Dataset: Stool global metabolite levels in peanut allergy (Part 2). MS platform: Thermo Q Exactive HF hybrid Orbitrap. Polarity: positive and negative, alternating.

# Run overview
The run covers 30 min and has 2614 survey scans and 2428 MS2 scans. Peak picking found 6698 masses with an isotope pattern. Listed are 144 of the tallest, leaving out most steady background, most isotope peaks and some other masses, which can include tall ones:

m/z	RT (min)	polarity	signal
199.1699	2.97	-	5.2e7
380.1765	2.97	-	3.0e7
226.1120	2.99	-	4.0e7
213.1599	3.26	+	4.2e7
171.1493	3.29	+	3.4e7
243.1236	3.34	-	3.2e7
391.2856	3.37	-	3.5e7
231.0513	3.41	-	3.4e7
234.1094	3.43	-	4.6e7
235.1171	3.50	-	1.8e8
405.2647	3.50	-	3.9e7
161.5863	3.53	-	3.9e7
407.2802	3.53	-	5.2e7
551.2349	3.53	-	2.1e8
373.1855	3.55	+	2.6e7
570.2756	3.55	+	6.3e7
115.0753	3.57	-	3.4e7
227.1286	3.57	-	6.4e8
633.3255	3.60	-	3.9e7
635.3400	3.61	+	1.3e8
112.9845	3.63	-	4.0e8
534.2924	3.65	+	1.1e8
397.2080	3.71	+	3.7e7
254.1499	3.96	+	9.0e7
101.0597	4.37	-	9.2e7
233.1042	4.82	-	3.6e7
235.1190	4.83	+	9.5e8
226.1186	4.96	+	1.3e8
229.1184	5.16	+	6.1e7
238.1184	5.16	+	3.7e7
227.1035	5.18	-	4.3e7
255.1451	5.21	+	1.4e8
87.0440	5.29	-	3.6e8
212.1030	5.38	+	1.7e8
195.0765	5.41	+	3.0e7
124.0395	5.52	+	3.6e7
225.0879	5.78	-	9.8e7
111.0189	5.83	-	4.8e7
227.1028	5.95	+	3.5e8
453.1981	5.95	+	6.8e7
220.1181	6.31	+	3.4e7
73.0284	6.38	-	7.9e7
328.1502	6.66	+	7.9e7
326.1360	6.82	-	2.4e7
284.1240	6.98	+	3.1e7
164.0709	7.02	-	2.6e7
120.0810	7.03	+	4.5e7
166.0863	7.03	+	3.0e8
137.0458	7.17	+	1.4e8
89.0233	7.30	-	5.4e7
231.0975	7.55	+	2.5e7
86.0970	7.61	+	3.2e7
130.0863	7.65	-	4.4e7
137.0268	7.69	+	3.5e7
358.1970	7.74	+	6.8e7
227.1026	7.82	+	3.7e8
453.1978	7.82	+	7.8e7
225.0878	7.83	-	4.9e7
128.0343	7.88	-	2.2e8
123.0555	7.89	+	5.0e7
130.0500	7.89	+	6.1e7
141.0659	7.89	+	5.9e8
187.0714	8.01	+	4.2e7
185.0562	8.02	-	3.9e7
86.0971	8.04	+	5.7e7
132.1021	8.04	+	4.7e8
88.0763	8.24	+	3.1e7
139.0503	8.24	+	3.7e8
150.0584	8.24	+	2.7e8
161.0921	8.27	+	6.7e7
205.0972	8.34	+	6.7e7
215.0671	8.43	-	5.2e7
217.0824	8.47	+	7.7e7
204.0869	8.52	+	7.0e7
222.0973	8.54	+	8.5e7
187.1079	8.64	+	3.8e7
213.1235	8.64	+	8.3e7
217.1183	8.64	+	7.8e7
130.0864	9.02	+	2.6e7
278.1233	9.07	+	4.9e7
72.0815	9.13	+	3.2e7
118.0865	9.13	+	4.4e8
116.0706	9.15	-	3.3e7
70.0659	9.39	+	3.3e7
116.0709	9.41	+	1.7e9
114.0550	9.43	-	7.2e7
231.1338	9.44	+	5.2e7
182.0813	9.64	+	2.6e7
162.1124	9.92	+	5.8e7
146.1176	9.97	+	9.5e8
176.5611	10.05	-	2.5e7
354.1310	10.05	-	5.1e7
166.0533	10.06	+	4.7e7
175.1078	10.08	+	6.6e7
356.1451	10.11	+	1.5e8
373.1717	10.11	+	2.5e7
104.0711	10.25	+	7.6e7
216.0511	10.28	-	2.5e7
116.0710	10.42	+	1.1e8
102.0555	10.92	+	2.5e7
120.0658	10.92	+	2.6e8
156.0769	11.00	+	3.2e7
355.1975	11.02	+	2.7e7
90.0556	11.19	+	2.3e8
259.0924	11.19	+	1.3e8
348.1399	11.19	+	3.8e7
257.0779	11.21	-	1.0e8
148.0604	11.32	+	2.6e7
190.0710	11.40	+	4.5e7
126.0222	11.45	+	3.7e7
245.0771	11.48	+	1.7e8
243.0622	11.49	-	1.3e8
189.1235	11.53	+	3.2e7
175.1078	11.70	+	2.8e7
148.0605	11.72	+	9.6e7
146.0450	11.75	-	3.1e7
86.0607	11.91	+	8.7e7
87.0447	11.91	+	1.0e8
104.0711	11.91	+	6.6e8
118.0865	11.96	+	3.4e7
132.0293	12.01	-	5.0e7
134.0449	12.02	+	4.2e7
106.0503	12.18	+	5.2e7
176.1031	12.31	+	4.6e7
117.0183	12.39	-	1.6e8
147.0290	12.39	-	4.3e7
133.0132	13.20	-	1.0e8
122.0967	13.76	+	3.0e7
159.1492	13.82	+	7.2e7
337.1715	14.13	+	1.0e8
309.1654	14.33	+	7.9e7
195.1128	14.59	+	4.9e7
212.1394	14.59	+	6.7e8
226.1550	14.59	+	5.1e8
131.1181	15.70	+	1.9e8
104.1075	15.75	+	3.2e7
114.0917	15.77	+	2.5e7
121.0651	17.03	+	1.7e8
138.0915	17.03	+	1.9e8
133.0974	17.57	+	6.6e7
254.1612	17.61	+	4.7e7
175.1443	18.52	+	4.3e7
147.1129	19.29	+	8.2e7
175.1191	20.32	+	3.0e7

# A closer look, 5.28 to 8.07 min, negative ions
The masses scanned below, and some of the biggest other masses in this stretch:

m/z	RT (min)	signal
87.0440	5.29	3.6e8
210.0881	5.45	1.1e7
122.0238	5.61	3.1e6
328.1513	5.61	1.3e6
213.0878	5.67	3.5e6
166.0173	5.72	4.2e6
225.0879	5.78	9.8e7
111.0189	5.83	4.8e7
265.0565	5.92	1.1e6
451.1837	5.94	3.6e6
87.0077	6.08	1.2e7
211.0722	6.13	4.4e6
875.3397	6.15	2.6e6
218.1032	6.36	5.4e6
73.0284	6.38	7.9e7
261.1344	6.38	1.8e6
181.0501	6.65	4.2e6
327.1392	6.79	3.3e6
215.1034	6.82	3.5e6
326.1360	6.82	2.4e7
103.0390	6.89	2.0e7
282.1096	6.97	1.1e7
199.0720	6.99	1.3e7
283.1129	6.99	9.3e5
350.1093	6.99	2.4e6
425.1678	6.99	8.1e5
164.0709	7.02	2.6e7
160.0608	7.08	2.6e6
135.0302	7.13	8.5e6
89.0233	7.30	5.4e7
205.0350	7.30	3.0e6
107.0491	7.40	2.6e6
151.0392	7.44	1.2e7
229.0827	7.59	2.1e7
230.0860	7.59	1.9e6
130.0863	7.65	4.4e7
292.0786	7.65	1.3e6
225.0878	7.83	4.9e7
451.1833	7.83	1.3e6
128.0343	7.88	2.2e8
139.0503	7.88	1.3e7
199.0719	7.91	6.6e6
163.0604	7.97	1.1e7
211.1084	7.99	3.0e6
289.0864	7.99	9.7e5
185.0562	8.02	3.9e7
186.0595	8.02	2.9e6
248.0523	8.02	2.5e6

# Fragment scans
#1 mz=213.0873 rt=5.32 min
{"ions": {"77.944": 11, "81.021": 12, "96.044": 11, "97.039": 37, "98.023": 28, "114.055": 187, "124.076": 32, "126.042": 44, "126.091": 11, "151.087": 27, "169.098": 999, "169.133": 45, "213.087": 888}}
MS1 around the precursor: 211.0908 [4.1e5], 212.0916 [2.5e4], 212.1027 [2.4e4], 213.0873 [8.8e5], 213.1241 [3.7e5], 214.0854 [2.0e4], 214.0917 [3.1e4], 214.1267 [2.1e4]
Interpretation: Ion formula probably C9H13N2O4-. The call may need more than this one scan.
Fragment ions: 213.087 precursor | 169.098 C8H13N2O2- (loss of CO2)
Candidates for C9H14N2O4 [M-H]-, with the chance of each: CC(C)C(C(=O)O)N1C(=O)CC(N)C1=O (in silico), p=7% | Cairomycin A, CC(C)C1NC(=O)C(CC(=O)O)NC1=O, p=6% | CC(C)C(NC(=O)C=CC(N)=O)C(=O)O (in silico), p=3% | other, p=84%

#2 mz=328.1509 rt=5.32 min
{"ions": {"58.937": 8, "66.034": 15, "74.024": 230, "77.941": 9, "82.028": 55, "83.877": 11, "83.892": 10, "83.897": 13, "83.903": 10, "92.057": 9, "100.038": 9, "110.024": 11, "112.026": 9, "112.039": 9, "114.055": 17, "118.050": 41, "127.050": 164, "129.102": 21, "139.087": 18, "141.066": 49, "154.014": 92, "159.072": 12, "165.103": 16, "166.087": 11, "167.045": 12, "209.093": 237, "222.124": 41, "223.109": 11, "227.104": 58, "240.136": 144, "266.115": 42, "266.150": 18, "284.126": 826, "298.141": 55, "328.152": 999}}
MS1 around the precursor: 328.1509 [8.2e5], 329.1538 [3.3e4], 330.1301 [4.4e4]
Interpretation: Likely formula C14H23N3O6 ([M-H]-, ion C14H22N3O6-).
Fragment ions: 328.152 precursor | 298.141 C13H20N3O5- (loss of CH2O) | 284.126 C12H18N3O5- (loss of C2H4O) | 266.115 C12H16N3O4- (loss of C2H6O2) | 240.136 C11H18N3O3- (loss of C3H4O3) | 227.104 C10H15N2O4- | 222.124 C11H16N3O2- | 209.093 C10H13N2O3-
Candidates for C14H23N3O6 [M-H]-, with the chance of each: CC(C)C(NC(=O)C1CCC(=O)N1)C(=O)NC(C(=O)O)C(C)O (in silico), p=16% | other, p=84%

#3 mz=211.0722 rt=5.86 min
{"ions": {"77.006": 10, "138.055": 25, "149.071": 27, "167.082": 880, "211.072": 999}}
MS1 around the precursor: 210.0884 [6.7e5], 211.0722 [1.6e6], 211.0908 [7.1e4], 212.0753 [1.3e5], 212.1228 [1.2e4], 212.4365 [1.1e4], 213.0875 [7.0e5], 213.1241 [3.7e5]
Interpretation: Likely formula C9H12N2O4 ([M-H]-, ion C9H11N2O4-).
Fragment ions: 211.072 precursor | 167.082 C8H11N2O2- (loss of CO2)

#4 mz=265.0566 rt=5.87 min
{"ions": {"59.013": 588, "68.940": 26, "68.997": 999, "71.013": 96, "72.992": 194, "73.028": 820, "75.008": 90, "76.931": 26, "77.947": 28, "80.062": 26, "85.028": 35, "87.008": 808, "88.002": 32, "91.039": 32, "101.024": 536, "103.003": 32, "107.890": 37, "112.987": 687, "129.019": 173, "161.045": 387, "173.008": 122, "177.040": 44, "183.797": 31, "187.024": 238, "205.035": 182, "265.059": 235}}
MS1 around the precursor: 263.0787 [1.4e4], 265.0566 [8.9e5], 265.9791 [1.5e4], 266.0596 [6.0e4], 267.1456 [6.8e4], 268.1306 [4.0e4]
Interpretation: The ion is C9H13O9-.

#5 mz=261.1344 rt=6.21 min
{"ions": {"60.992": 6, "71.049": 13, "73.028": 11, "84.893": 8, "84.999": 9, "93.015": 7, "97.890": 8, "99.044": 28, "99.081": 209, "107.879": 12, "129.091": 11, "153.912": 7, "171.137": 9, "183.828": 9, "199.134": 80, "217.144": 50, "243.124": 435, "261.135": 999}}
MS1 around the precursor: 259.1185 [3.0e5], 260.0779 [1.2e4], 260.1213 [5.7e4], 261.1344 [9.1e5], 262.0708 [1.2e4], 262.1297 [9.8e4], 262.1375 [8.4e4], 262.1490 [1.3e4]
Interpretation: Likely formula C12H22O6 ([M-H]-, ion C12H21O6-).
Fragment ions: 261.135 precursor | 243.124 C12H19O5- (loss of H2O) | 199.134 C11H19O3- (loss of CH2O3)

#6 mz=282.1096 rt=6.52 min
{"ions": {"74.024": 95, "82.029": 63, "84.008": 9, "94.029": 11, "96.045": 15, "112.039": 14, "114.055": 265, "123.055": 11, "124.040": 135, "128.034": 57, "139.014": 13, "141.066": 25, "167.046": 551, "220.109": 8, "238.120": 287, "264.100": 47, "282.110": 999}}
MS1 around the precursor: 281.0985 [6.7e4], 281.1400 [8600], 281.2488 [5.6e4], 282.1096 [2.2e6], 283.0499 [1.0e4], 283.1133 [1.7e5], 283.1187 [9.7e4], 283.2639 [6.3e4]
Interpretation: Ion formula probably C12H16N3O5-.
Fragment ions: 282.110 precursor | 264.100 C12H14N3O4- (loss of H2O) | 238.120 C11H16N3O3- (loss of CO2) | 167.046 C7H7N2O3- | 141.066 C6H9N2O2-

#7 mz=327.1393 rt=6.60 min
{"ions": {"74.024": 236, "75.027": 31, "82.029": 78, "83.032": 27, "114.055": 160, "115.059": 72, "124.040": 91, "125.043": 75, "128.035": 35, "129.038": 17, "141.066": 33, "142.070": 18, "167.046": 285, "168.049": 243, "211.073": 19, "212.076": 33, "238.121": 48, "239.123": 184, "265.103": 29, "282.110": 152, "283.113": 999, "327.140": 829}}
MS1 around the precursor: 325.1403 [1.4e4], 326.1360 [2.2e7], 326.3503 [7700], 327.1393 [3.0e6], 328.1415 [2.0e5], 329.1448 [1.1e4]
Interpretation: The ion is C14H20N3O6-. The selected precursor is its M+1 isotope peak.

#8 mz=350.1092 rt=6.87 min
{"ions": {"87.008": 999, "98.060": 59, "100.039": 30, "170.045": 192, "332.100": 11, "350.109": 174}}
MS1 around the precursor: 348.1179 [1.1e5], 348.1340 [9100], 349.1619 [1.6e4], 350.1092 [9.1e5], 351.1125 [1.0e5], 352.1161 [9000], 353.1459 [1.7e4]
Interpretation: Ion formula probably C13H20NO10-. This ion alone may not settle the call.

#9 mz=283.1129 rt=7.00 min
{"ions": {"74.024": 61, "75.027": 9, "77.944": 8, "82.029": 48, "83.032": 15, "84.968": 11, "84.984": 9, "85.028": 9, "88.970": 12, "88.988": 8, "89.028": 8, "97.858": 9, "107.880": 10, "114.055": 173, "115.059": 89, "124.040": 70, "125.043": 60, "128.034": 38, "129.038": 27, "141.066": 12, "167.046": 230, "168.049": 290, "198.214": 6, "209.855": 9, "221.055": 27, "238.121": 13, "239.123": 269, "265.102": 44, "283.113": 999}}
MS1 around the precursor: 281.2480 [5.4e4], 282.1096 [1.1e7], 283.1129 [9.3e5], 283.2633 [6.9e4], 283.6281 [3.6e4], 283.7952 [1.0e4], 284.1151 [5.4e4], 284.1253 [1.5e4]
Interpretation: Losses from the precursor: H2O to 265.102, CO2 to 239.123. By mass alone: 167.046 C7H7N2O3-. Ranked ion formulas (unconfirmed): C13H19N2O3S-, score 0.11.

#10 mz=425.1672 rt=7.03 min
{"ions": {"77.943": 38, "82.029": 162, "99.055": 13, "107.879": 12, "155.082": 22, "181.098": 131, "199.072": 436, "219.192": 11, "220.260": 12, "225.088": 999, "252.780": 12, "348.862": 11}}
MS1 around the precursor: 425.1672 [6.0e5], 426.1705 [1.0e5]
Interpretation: Ranked ion formulas (unconfirmed): C18H25N4O8-, score 0.10.

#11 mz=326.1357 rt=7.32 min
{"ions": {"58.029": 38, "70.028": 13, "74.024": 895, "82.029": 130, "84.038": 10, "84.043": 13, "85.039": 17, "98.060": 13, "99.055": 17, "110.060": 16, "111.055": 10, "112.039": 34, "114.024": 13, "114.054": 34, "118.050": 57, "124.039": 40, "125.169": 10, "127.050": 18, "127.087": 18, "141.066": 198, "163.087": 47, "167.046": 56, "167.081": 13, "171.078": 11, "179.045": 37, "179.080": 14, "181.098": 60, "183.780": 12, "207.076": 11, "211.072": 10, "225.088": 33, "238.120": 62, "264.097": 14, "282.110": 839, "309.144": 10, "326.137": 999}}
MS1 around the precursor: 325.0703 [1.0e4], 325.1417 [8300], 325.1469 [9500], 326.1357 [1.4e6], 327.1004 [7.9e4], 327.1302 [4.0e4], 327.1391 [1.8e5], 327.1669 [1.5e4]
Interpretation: Likely formula C14H21N3O6 ([M-H]-, ion C14H20N3O6-).

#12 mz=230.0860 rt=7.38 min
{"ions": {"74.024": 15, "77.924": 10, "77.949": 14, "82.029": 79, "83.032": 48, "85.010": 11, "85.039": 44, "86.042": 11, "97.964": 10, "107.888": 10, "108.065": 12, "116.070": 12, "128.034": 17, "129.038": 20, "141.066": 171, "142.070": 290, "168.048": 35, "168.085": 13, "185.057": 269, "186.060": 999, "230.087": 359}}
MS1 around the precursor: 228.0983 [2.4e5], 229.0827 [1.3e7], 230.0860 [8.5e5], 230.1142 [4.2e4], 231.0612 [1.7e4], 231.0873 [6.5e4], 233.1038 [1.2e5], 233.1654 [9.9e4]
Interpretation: Ranked ion formulas (unconfirmed): C10H16NO3S-, score 0.24.

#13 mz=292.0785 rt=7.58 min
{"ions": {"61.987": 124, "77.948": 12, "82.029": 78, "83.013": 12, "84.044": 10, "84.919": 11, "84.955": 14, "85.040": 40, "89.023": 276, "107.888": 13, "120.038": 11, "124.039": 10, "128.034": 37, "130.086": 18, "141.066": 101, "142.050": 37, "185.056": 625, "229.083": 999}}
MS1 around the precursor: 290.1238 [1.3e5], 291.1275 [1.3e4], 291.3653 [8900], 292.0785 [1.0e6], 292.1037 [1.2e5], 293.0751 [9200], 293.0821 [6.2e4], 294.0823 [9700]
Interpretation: Ranked ion formulas (unconfirmed): C9H14N3O8-, score 0.41.

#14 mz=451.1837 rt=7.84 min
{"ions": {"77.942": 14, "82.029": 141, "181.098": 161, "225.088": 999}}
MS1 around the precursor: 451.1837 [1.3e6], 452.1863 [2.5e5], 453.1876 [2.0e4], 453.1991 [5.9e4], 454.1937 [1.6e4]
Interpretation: Ion formula probably C20H27N4O8-. This ion alone may not settle the call.
Fragment ions: 225.088 C10H13N2O4- | 181.098 C9H13N2O2-

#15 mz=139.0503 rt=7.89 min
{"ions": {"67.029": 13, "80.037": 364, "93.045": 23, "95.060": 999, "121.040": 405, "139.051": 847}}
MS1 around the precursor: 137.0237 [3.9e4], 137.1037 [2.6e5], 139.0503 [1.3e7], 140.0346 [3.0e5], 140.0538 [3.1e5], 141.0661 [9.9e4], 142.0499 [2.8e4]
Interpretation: Losses from the precursor: H2O to 121.040, CO2 to 95.060.

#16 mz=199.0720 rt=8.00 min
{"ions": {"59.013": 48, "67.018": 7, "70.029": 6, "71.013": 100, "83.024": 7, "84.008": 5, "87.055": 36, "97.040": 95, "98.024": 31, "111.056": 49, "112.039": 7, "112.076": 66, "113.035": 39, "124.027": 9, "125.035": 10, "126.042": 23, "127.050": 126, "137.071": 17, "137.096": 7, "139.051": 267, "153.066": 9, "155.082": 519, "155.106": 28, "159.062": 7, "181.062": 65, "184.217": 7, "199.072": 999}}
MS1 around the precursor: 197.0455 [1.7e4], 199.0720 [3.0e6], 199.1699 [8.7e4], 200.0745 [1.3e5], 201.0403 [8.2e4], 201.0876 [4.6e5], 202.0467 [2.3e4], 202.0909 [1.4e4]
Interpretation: Ion formula probably C8H11N2O4-. This ion alone may not settle the call.
Fragment ions: 199.072 precursor | 181.062 C8H9N2O3- (loss of H2O) | 155.082 C7H11N2O2- (loss of CO2) | 139.051 C6H7N2O2- (loss of C2H4O2)

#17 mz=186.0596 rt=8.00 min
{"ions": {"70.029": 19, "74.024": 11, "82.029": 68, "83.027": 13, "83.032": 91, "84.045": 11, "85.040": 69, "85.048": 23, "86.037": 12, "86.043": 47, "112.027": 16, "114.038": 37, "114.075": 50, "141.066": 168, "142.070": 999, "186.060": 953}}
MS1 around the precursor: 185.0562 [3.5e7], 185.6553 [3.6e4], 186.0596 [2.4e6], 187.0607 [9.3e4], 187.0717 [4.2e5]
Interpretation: Losses from the precursor: CO2 to 142.070. Ranked ion formulas (unconfirmed): C8H12NO2S-, score 0.16.

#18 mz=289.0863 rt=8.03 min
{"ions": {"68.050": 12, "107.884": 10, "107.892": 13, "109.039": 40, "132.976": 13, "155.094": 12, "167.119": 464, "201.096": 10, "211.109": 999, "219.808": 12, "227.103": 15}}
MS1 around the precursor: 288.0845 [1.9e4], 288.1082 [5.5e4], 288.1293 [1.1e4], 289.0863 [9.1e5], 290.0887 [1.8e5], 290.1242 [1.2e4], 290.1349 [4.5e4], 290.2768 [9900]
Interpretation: Level 4: C11H18N2O5S | [M-H]-.
Fragment ions: 211.109 C10H15N2O3- (loss of CH2O2S) | 167.119 C9H15N2O-

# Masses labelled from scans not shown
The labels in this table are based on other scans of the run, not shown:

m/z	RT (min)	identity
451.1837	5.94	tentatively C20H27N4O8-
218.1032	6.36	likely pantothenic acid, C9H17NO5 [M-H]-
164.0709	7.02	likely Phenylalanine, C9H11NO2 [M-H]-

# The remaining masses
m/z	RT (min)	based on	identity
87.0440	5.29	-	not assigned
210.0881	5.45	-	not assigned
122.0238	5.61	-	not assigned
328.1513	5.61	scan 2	probably C14H23N3O6 [M-H]-
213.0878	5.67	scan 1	tentatively C9H13N2O4-
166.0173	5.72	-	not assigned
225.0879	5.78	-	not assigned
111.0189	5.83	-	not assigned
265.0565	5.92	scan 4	probably C9H13O9-
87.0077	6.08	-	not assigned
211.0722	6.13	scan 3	probably C9H12N2O4 [M-H]-
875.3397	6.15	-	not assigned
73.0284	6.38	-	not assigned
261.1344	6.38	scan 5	probably C12H22O6 [M-H]-
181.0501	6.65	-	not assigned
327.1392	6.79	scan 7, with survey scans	probably an isotope peak of 326.1360
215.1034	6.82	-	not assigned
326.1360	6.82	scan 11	probably C14H21N3O6 [M-H]-
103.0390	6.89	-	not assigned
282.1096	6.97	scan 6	tentatively C12H16N3O5-
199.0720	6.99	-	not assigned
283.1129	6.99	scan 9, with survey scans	probably an isotope peak of 282.1096
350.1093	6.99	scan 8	tentatively C13H20NO10-
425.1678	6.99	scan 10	not assigned
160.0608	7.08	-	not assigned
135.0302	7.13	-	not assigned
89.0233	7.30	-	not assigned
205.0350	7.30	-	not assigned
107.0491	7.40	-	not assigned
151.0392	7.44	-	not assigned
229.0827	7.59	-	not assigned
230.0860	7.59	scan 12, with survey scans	probably an isotope peak of 229.0827
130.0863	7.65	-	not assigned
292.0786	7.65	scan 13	not assigned
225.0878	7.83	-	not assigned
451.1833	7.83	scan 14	tentatively C20H27N4O8-
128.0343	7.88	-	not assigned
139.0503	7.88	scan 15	not assigned
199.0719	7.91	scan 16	tentatively C8H11N2O4-
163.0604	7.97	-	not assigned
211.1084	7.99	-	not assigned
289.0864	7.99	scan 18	probably C11H18N2O5S [M-H]-
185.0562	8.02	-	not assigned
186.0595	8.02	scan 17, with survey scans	probably an isotope peak of 185.0562
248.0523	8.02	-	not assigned